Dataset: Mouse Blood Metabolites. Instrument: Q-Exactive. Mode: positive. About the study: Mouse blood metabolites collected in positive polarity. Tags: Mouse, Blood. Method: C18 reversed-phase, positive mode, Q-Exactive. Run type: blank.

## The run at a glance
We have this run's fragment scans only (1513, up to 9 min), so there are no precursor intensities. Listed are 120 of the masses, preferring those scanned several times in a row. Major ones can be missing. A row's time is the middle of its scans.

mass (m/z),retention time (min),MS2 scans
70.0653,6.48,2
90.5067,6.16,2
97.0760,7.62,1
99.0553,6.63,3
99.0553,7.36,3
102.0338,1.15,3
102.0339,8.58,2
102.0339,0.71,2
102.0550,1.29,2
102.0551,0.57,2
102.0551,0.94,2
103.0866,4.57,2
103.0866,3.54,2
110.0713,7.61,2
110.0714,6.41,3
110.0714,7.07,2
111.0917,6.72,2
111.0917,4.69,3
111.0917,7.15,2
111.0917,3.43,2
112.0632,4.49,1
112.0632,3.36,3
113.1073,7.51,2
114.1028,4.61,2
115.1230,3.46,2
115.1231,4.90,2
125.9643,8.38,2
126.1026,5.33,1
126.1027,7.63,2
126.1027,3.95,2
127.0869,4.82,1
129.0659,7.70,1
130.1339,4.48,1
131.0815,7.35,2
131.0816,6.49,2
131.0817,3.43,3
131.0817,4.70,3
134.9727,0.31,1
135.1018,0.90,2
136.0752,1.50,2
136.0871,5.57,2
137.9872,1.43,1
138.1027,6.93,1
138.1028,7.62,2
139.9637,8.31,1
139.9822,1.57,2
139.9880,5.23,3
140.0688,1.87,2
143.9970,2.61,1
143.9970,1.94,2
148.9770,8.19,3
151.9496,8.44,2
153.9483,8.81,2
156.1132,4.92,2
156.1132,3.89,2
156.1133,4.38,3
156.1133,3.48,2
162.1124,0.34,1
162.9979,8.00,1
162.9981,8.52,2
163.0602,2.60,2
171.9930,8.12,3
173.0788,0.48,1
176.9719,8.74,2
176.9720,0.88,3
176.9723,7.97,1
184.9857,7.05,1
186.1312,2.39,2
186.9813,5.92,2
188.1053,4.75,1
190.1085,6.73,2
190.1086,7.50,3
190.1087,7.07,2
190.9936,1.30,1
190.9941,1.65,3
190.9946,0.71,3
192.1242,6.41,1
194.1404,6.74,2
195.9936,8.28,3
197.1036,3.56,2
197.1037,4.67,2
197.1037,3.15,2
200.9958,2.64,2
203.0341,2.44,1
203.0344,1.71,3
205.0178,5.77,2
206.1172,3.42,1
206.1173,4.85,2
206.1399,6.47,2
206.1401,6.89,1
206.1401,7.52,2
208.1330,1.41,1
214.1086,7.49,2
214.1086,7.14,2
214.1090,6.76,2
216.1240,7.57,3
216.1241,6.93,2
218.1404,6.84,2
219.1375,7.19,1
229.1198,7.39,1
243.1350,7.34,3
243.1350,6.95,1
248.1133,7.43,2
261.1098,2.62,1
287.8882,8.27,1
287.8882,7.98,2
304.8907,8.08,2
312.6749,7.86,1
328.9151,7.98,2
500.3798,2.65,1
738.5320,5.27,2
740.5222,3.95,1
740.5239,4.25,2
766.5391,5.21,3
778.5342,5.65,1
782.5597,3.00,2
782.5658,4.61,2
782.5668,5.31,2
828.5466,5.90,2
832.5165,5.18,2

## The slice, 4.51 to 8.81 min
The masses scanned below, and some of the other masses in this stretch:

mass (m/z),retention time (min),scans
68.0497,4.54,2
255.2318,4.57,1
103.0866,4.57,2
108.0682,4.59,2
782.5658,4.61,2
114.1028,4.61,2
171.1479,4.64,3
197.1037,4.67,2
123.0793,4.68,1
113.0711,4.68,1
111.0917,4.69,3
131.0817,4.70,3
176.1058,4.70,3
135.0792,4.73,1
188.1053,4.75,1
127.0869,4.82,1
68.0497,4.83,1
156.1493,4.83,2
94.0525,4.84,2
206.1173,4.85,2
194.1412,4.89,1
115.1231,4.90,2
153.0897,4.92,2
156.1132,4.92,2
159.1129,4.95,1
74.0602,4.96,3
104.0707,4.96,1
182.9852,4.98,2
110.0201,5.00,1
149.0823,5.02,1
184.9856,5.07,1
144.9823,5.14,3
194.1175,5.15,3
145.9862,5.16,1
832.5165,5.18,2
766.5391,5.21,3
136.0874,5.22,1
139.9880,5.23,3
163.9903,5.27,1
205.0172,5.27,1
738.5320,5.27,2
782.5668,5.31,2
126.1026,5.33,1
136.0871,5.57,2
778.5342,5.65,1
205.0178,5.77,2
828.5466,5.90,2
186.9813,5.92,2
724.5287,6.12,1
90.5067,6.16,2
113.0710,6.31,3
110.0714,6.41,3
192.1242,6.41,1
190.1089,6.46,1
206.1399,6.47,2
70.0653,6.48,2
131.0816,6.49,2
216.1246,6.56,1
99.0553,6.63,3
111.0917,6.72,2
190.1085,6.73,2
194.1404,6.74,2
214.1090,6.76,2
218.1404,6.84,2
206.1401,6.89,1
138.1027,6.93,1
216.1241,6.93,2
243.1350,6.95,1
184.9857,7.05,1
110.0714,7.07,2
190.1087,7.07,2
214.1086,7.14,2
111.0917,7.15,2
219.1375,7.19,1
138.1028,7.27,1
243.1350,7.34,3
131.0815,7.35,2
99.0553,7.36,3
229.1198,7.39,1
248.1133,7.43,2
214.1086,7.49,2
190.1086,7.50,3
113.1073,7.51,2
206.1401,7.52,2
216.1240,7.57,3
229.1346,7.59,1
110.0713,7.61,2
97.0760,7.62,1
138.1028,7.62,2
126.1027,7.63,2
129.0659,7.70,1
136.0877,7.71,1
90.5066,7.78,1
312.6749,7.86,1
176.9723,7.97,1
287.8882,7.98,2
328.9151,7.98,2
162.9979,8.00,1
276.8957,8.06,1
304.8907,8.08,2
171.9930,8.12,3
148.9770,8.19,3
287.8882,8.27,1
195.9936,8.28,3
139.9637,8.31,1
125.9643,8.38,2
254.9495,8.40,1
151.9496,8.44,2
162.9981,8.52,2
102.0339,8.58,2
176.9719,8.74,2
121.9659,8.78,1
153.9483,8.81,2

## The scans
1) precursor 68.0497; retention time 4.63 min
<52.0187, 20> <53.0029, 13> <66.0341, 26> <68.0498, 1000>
Likely formula C4H5N ([M+H]+, ion C4H6N+).

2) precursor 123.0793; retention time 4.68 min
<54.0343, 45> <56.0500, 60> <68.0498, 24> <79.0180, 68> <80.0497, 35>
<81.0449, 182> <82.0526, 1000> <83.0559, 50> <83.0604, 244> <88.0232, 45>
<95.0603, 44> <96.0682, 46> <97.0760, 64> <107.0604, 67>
Low-mass fragments fit 107.0604 C6H7N2+, 83.0604 C4H7N2+, 81.0449 C4H5N2+, 79.0180 C5H3O+, 56.0500 C3H6N+.

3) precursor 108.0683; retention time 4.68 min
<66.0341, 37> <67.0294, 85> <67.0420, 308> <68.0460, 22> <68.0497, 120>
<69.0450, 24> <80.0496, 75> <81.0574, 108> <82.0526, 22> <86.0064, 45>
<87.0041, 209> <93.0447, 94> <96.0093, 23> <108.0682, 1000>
Precursor loses HCN to 81.0574. Low-mass fragments fit 93.0447 C5H5N2+, 80.0496 C5H6N+, 69.0450 C3H5N2+, 68.0497 C4H6N+, 67.0294 C3H3N2+, 66.0341 C4H4N+.

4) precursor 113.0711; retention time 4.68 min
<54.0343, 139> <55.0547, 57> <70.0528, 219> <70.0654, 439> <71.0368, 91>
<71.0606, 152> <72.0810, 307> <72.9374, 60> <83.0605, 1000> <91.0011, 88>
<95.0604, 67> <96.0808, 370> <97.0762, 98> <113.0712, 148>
Likely formula C5H8N2O ([M+H]+, ion C5H9N2O+). Confidence 0.77.
Peaks:
- 54.0343 C3H4N+
- 55.0547 C4H7+
- 70.0654 C4H8N+
- 71.0606 C3H7N2+
- 83.0605 C4H7N2+
- 95.0604 C5H7N2+
- 113.0712 C5H9N2O+ (precursor)

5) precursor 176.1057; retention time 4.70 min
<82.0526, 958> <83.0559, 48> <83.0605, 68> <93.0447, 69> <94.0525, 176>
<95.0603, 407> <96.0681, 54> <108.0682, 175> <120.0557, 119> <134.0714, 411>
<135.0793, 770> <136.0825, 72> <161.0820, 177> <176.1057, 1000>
Low-mass fragments fit 161.0820 C8H9N4+, 134.0714 C7H8N3+, 120.0557 C6H6N3+.

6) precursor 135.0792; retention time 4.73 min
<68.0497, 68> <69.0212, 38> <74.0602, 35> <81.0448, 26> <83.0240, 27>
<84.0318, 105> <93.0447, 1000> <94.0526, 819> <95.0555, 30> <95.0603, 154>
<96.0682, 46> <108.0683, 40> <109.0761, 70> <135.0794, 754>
Low-mass fragments fit 95.0603 C5H7N2+, 93.0447 C5H5N2+, 68.0497 C4H6N+.

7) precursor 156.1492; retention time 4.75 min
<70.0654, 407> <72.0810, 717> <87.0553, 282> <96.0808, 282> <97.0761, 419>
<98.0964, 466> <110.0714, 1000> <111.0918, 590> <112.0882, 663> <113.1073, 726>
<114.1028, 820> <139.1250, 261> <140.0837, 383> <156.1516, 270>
Tentative composition C8H18N3+. Confidence 0.76.
Peaks:
- 70.0654 C4H8N+
- 72.0810 C4H10N+
- 96.0808 C6H10N+
- 97.0761 C5H9N2+
- 98.0964 C6H12N+
- 111.0918 C6H11N2+
- 113.1073 C6H13N2+
- 114.1028 C5H12N3+

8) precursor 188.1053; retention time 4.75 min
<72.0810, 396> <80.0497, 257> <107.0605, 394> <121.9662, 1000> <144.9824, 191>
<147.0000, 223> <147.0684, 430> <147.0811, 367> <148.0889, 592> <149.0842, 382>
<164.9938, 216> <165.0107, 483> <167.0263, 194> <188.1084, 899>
Low-mass fragments fit 80.0497 C5H6N+, 72.0810 C4H10N+.

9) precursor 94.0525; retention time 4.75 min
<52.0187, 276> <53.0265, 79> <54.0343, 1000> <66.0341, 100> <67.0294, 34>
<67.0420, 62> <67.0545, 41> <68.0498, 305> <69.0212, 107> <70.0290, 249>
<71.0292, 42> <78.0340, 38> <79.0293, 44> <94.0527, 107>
Low-mass fragments fit 66.0341 C4H4N+, 54.0343 C3H4N+, 52.0187 C3H2N+.

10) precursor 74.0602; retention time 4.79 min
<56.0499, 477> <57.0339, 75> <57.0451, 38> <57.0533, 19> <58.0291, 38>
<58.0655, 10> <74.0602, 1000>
Likely formula C3H7NO ([M+H]+, ion C3H8NO+). Confidence 0.96.
Structure candidates for C3H7NO [M+H]+, most likely first:
- 0.24 Aminoacetone, CC(=O)CN
- 0.06 Acetone oxime, CC(C)=NO
- 0.03 N-Methylacetamide, CNC(C)=O
- 0.03 3-Aminopropanal, NCCC=O
- 0.64 other
Peaks:
- 56.0499 C3H6N+
- 57.0339 C3H5O+
- 58.0291 C2H4NO+
- 74.0602 C3H8NO+ (precursor)

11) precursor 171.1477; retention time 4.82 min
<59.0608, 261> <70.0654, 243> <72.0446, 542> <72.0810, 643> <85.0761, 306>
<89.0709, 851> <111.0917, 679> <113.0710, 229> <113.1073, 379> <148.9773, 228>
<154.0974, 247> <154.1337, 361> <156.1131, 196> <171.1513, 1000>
Low-mass fragments fit 113.1073 C6H13N2+, 113.0710 C5H9N2O+, 111.0917 C6H11N2+, 89.0709 C3H9N2O+, 85.0761 C4H9N2+, 72.0810 C4H10N+, 72.0446 C3H6NO+, 70.0654 C4H8N+, 59.0608 C2H7N2+.

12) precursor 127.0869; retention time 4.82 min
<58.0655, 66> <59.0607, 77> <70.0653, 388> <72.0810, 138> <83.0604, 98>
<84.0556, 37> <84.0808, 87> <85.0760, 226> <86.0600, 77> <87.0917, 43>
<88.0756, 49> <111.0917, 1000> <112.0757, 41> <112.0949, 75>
Composition C6H11N2O+; not identified further.

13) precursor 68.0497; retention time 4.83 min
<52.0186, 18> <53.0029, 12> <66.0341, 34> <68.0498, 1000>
Likely formula C4H5N ([M+H]+, ion C4H6N+).

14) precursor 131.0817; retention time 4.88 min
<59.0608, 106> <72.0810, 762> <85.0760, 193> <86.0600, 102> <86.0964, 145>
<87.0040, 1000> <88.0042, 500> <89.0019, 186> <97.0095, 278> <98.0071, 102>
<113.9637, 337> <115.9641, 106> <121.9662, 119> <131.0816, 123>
Likely formula C5H10N2O2 ([M+H]+, ion C5H11N2O2+). Much of the strong signal is not assigned to this ion.

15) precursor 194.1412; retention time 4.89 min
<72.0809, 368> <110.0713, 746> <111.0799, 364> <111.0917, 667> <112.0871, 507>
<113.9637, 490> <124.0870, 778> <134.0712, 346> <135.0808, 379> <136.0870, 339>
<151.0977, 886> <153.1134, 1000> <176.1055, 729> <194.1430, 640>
Low-mass fragments fit 153.1134 C7H13N4+, 151.0977 C7H11N4+, 136.0870 C7H10N3+, 135.0808 C9H11O+, 134.0712 C7H8N3+, 124.0870 C6H10N3+, 112.0871 C5H10N3+, 111.0917 C6H11N2+, 110.0713 C5H8N3+, 72.0809 C4H10N+.

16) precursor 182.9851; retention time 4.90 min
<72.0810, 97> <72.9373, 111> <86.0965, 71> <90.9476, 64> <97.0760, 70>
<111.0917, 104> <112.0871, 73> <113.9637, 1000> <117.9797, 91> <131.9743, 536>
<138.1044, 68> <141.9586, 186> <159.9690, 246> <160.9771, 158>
Likely inorganic or metal-containing ion. Confidence 0.80.

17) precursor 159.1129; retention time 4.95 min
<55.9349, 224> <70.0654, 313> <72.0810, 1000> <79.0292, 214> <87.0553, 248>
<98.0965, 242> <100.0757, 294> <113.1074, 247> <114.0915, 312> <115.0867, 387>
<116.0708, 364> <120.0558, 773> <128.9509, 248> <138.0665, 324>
Likely formula C7H14N2O2 ([M+H]+, ion C7H15N2O2+). Confidence 0.95.
Structure candidates for C7H14N2O2 [M+H]+, most likely first:
- 0.15 CC(=O)C(=O)NCCCCN (in silico)
- 0.03 CC(=N)CCCC(N)C(=O)O (in silico)
- 0.82 other
Peaks:
- 70.0654 C4H8N+
- 72.0810 C4H10N+
- 79.0292 C4H3N2+
- 87.0553 C3H7N2O+
- 98.0965 C6H12N+
- 100.0757 C5H10NO+
- 113.1074 C6H13N2+
- 114.0915 C6H12NO+
- 115.0867 C5H11N2O+
- 116.0708 C5H10NO2+

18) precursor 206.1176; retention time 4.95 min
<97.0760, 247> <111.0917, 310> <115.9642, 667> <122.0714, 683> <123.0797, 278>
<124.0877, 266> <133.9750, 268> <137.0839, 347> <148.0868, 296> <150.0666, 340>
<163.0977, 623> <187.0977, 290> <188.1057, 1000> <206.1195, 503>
Low-mass fragments fit 163.0977 C8H11N4+, 148.0868 C8H10N3+, 111.0917 C6H11N2+, 97.0760 C5H9N2+.

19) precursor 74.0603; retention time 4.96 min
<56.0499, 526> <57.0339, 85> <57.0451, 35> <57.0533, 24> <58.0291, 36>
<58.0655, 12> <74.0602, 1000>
Likely formula C3H7NO ([M+H]+, ion C3H8NO+). Confidence 0.96.
Structure candidates for C3H7NO [M+H]+, most likely first:
- 0.42 Aminoacetone, CC(=O)CN
- 0.06 Acetone oxime, CC(C)=NO
- 0.03 N-Methylacetamide, CNC(C)=O
- 0.03 3-Aminopropanal, NCCC=O
- 0.46 other
Peaks:
- 56.0499 C3H6N+
- 57.0339 C3H5O+
- 58.0291 C2H4NO+
- 74.0602 C3H8NO+ (precursor)

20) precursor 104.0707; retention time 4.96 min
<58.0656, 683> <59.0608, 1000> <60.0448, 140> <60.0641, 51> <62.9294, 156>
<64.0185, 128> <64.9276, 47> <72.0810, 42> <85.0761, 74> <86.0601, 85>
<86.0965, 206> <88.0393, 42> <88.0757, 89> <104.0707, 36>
Likely formula C4H9NO2 ([M+H]+, ion C4H10NO2+). Much of the strong signal is not assigned to this ion.

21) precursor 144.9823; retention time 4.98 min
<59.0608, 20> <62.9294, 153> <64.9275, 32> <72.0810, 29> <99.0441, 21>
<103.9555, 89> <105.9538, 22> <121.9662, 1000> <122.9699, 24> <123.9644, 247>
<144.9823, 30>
Likely inorganic or metal-containing ion. Confidence 0.80.

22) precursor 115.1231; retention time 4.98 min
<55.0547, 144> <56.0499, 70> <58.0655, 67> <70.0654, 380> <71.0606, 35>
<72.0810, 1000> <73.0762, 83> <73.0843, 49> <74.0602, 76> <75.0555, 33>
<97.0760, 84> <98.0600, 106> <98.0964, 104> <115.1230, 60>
Likely formula C6H14N2 ([M+H]+, ion C6H15N2+). Confidence 0.76.
Peaks:
- 55.0547 C4H7+
- 56.0499 C3H6N+
- 58.0655 C3H8N+
- 70.0654 C4H8N+
- 72.0810 C4H10N+
- 73.0762 C3H9N2+
- 98.0964 C6H12N+
- 115.1230 C6H15N2+ (precursor)

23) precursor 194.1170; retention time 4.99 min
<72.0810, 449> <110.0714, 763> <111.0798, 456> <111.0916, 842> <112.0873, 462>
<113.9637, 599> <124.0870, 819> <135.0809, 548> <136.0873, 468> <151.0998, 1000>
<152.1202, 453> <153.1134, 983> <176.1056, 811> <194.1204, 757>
Precursor loses H2O to 176.1056. Low-mass fragments fit 153.1134 C7H13N4+, 136.0873 C7H10N3+, 135.0809 C9H11O+, 124.0870 C6H10N3+, 72.0810 C4H10N+.

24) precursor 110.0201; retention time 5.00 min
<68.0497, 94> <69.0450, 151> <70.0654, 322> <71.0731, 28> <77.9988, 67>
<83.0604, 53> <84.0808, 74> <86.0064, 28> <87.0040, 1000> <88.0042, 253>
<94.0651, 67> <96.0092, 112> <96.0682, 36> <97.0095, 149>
Not annotated.

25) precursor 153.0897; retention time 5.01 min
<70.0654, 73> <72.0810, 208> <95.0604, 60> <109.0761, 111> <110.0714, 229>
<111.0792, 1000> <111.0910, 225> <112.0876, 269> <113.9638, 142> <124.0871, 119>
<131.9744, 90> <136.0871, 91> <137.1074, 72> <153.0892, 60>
Precursor loses C2H2O to 111.0792. Low-mass fragments fit 136.0871 C7H10N3+, 124.0871 C6H10N3+, 110.0714 C5H8N3+, 109.0761 C6H9N2+, 95.0604 C5H7N2+, 72.0810 C4H10N+.

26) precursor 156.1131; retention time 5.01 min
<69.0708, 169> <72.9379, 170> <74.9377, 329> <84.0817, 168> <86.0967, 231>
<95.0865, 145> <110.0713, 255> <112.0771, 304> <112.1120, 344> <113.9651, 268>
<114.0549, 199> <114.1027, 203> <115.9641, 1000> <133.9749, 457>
Composition C7H14N3O+; not identified further. This scan alone may not settle the call.

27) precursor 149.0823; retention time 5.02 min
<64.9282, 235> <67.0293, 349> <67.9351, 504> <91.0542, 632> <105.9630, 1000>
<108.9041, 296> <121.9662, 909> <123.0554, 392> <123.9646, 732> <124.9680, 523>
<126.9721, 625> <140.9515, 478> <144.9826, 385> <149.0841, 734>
Low-mass fragments fit 91.0542 C7H7+, 67.0293 C3H3N2+.

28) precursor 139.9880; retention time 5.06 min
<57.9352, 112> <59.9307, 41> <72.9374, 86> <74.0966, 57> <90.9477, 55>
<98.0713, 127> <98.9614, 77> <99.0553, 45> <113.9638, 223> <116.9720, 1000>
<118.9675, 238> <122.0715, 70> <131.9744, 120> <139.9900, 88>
Likely inorganic or metal-containing ion. Confidence 0.80.

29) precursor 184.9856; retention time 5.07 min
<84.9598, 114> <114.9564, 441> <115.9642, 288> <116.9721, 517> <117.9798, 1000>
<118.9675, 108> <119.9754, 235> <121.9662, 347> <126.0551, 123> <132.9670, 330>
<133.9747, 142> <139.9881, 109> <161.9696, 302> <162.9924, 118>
Likely inorganic or metal-containing ion. Confidence 0.80.

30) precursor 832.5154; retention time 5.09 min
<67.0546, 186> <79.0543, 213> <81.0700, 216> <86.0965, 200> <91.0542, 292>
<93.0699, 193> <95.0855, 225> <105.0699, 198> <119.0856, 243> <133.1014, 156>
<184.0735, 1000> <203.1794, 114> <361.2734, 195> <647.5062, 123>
A weak lead: PS 40:8, C46H74NO10P, [M+H]+. This scan alone may not settle the call. Confidence 0.62.
Peaks:
- 67.0546 C5H7+
- 79.0543 C6H7+
- 81.0700 C6H9+
- 86.0965 C5H12N+
- 91.0542 C7H7+
- 93.0699 C7H9+
- 95.0855 C7H11+
- 105.0699 C8H9+
- 119.0856 C9H11+
- 133.1014 C10H13+
- 184.0735 C5H15NO4P+
- 203.1794 C15H23+
- 361.2734 C23H37O3+
- 647.5062 C39H70NO4P+•

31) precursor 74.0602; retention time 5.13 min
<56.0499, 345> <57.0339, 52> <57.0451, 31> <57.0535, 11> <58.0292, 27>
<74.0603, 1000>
Likely formula C3H7NO ([M+H]+, ion C3H8NO+). Confidence 0.96.
Structure candidates for C3H7NO [M+H]+, most likely first:
- 0.42 Aminoacetone, CC(=O)CN
- 0.06 Acetone oxime, CC(C)=NO
- 0.03 N-Methylacetamide, CNC(C)=O
- 0.03 3-Aminopropanal, NCCC=O
- 0.46 other
Peaks:
- 56.0499 C3H6N+
- 57.0339 C3H5O+
- 58.0292 C2H4NO+
- 74.0603 C3H8NO+ (precursor)

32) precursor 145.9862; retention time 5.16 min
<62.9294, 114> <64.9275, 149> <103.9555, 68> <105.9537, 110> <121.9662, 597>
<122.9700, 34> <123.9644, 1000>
Likely inorganic or metal-containing ion. Confidence 0.80.

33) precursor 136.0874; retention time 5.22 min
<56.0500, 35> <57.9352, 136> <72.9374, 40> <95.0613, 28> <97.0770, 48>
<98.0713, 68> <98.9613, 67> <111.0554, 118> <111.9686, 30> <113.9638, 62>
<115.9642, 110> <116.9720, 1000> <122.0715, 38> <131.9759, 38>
No confident match or formula.

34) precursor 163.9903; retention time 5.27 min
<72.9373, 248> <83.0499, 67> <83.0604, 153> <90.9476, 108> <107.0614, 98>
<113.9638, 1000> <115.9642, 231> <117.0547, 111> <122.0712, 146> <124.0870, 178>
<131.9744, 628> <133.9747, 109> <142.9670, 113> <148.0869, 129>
Probably not a sample metabolite as such: iron adduct ion, FeC5H6N3+. Confidence 0.82.

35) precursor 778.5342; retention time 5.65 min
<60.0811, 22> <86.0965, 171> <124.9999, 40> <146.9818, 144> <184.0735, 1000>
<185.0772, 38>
Likely formula C44H76NO8P ([M+H]+, ion C44H77NO8P+). Confidence 0.96. Likely class: Glycerophospholipids.
Peaks:
- 86.0965 C5H12N+
- 184.0735 C5H15NO4P+

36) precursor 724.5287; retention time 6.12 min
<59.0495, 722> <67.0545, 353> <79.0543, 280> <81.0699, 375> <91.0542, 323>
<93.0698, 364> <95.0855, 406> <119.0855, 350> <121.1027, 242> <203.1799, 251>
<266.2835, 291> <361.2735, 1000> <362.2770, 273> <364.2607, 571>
Composition C41H75NO7P+; not identified further. Confidence 1.00.
Peaks:
- 59.0495 C3H7O+
- 67.0545 C5H7+
- 79.0543 C6H7+
- 81.0699 C6H9+
- 91.0542 C7H7+
- 93.0698 C7H9+
- 95.0855 C7H11+
- 119.0855 C9H11+
- 203.1799 C15H23+
- 266.2835 C18H36N+
- 361.2735 C23H37O3+
- 364.2607 C18H39NO4P+

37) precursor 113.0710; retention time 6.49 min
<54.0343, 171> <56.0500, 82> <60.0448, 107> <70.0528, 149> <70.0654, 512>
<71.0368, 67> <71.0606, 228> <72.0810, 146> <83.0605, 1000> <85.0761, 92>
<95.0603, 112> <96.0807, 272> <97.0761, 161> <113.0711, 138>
Likely formula C5H8N2O ([M+H]+, ion C5H9N2O+). Confidence 0.78.
Peaks:
- 54.0343 C3H4N+
- 56.0500 C3H6N+
- 60.0448 C2H6NO+
- 70.0654 C4H8N+
- 71.0606 C3H7N2+
- 83.0605 C4H7N2+
- 85.0761 C4H9N2+
- 95.0603 C5H7N2+
- 113.0711 C5H9N2O+ (precursor)

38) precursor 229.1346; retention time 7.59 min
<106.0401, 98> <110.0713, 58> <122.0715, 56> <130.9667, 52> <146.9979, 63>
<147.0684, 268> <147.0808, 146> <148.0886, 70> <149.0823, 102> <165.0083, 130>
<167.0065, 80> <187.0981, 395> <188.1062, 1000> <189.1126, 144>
Unknown.

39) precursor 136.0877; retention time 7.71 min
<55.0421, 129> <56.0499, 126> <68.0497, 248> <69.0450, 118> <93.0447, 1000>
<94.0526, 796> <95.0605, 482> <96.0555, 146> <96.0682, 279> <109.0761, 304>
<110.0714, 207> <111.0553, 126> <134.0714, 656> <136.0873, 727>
Precursor loses HCN to 109.0761. Low-mass fragments fit 134.0714 C7H8N3+, 110.0714 C5H8N3+, 109.0761 C6H9N2+, 96.0555 C4H6N3+, 95.0605 C5H7N2+, 93.0447 C5H5N2+, 69.0450 C3H5N2+, 68.0497 C4H6N+, 56.0499 C3H6N+.

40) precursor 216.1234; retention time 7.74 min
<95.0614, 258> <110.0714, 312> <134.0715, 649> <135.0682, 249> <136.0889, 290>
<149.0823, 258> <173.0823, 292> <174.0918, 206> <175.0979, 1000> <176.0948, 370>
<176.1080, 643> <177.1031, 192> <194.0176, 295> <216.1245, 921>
Low-mass fragments fit 173.0823 C9H9N4+, 149.0823 C7H9N4+, 134.0715 C7H8N3+, 110.0714 C5H8N3+.

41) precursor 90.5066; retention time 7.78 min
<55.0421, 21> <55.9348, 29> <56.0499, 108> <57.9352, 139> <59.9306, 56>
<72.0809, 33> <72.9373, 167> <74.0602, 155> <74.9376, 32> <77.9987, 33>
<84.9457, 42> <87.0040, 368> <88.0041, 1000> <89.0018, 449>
Not annotated.

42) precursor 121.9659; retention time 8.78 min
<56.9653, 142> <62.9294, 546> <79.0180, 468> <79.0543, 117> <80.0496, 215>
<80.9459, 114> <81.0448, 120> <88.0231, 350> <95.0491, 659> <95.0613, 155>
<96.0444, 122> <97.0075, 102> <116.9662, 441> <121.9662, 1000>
Unassigned.

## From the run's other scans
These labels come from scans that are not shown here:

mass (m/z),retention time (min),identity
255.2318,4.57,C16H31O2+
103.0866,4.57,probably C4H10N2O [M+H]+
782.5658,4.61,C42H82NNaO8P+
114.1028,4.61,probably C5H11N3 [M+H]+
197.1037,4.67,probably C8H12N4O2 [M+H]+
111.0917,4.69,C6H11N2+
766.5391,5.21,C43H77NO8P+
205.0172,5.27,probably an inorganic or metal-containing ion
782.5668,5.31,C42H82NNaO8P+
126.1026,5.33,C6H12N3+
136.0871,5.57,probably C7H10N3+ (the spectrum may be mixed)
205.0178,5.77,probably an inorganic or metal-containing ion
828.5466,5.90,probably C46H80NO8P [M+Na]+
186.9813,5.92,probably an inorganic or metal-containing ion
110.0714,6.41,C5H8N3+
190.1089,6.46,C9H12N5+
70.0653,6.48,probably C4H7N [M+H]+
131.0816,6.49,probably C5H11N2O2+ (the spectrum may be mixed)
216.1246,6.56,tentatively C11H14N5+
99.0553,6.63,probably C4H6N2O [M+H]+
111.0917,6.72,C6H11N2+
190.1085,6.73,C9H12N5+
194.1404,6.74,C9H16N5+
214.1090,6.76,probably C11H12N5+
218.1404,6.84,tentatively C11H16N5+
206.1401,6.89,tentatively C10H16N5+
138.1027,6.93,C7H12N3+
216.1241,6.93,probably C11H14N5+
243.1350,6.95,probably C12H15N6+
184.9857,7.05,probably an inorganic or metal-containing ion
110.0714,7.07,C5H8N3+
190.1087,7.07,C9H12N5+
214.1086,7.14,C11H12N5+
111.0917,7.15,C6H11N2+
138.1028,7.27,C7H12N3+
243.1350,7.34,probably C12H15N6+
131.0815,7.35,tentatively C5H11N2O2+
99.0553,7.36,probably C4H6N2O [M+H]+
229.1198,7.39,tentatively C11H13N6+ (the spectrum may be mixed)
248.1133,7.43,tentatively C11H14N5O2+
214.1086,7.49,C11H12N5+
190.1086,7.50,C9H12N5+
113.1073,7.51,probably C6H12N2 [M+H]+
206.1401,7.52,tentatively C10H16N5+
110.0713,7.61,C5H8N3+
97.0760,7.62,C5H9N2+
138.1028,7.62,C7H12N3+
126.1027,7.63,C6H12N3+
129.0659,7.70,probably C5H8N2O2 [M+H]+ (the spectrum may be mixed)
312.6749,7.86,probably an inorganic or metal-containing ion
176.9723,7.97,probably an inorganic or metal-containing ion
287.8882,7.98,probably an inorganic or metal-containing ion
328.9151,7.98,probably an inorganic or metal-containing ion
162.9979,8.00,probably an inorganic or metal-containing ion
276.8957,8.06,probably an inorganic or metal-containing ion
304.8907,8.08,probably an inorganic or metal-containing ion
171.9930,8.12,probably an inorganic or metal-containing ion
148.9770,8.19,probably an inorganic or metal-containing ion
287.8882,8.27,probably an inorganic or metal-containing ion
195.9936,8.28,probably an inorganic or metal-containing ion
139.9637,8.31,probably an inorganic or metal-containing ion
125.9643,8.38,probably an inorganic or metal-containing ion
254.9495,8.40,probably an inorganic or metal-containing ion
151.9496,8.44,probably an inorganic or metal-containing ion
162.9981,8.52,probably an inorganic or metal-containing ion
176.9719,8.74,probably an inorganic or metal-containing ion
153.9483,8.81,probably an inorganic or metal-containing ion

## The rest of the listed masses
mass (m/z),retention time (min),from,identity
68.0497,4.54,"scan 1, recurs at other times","probably C4H5N [M+H]+ (perhaps background, or a peak's tail)"
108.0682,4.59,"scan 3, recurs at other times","unknown (perhaps background, or a peak's tail)"
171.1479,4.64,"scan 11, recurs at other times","unknown (perhaps background, or a peak's tail)"
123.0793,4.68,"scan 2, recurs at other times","unknown (perhaps background, or a peak's tail)"
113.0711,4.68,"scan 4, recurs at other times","probably C5H8N2O [M+H]+ (perhaps background, or a peak's tail)"
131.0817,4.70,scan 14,probably C5H10N2O2 [M+H]+ (the spectrum may be mixed)
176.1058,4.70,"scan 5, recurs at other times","unknown (perhaps background, or a peak's tail)"
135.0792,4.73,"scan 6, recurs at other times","unknown (perhaps background, or a peak's tail)"
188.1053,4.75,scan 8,unknown
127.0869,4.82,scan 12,probably C6H11N2O+
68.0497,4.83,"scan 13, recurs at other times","probably C4H5N [M+H]+ (perhaps background, or a peak's tail)"
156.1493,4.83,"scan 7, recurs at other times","tentatively C8H18N3+ (perhaps background, or a peak's tail)"
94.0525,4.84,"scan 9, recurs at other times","unknown (perhaps background, or a peak's tail)"
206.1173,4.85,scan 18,unknown
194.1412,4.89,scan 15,unknown
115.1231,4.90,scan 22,probably C6H14N2 [M+H]+
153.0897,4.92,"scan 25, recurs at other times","unknown (perhaps background, or a peak's tail)"
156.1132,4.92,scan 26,probably C7H14N3O+
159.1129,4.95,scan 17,probably C7H14N2O2 [M+H]+
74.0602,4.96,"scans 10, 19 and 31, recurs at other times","probably C3H7NO [M+H]+ (perhaps background, or a peak's tail)"
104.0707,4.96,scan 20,probably C4H9NO2 [M+H]+ (the spectrum may be mixed)
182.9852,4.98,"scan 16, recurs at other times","probably an inorganic or metal-containing ion (perhaps background, or a peak's tail)"
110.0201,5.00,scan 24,unknown
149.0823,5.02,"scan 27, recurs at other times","unknown (perhaps background, or a peak's tail)"
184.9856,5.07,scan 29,probably an inorganic or metal-containing ion
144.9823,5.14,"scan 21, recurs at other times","probably an inorganic or metal-containing ion (perhaps background, or a peak's tail)"
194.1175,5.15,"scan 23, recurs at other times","unknown (perhaps background, or a peak's tail)"
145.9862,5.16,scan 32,probably an inorganic or metal-containing ion
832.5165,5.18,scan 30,"tentatively PS 40:8, C46H74NO10P [M+H]+"
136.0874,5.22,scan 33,unknown
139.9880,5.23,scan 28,probably an inorganic or metal-containing ion
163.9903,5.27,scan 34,probably an iron adduct ion
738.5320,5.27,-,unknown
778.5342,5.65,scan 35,probably C44H76NO8P [M+H]+
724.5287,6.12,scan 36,C41H75NO7P+
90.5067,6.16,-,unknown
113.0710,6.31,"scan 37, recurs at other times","probably C5H8N2O [M+H]+ (perhaps background, or a peak's tail)"
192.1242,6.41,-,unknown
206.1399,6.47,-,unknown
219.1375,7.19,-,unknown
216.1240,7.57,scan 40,unknown
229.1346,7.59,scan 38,unknown
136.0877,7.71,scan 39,unknown
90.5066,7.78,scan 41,unknown
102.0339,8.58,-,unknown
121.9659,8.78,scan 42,unknown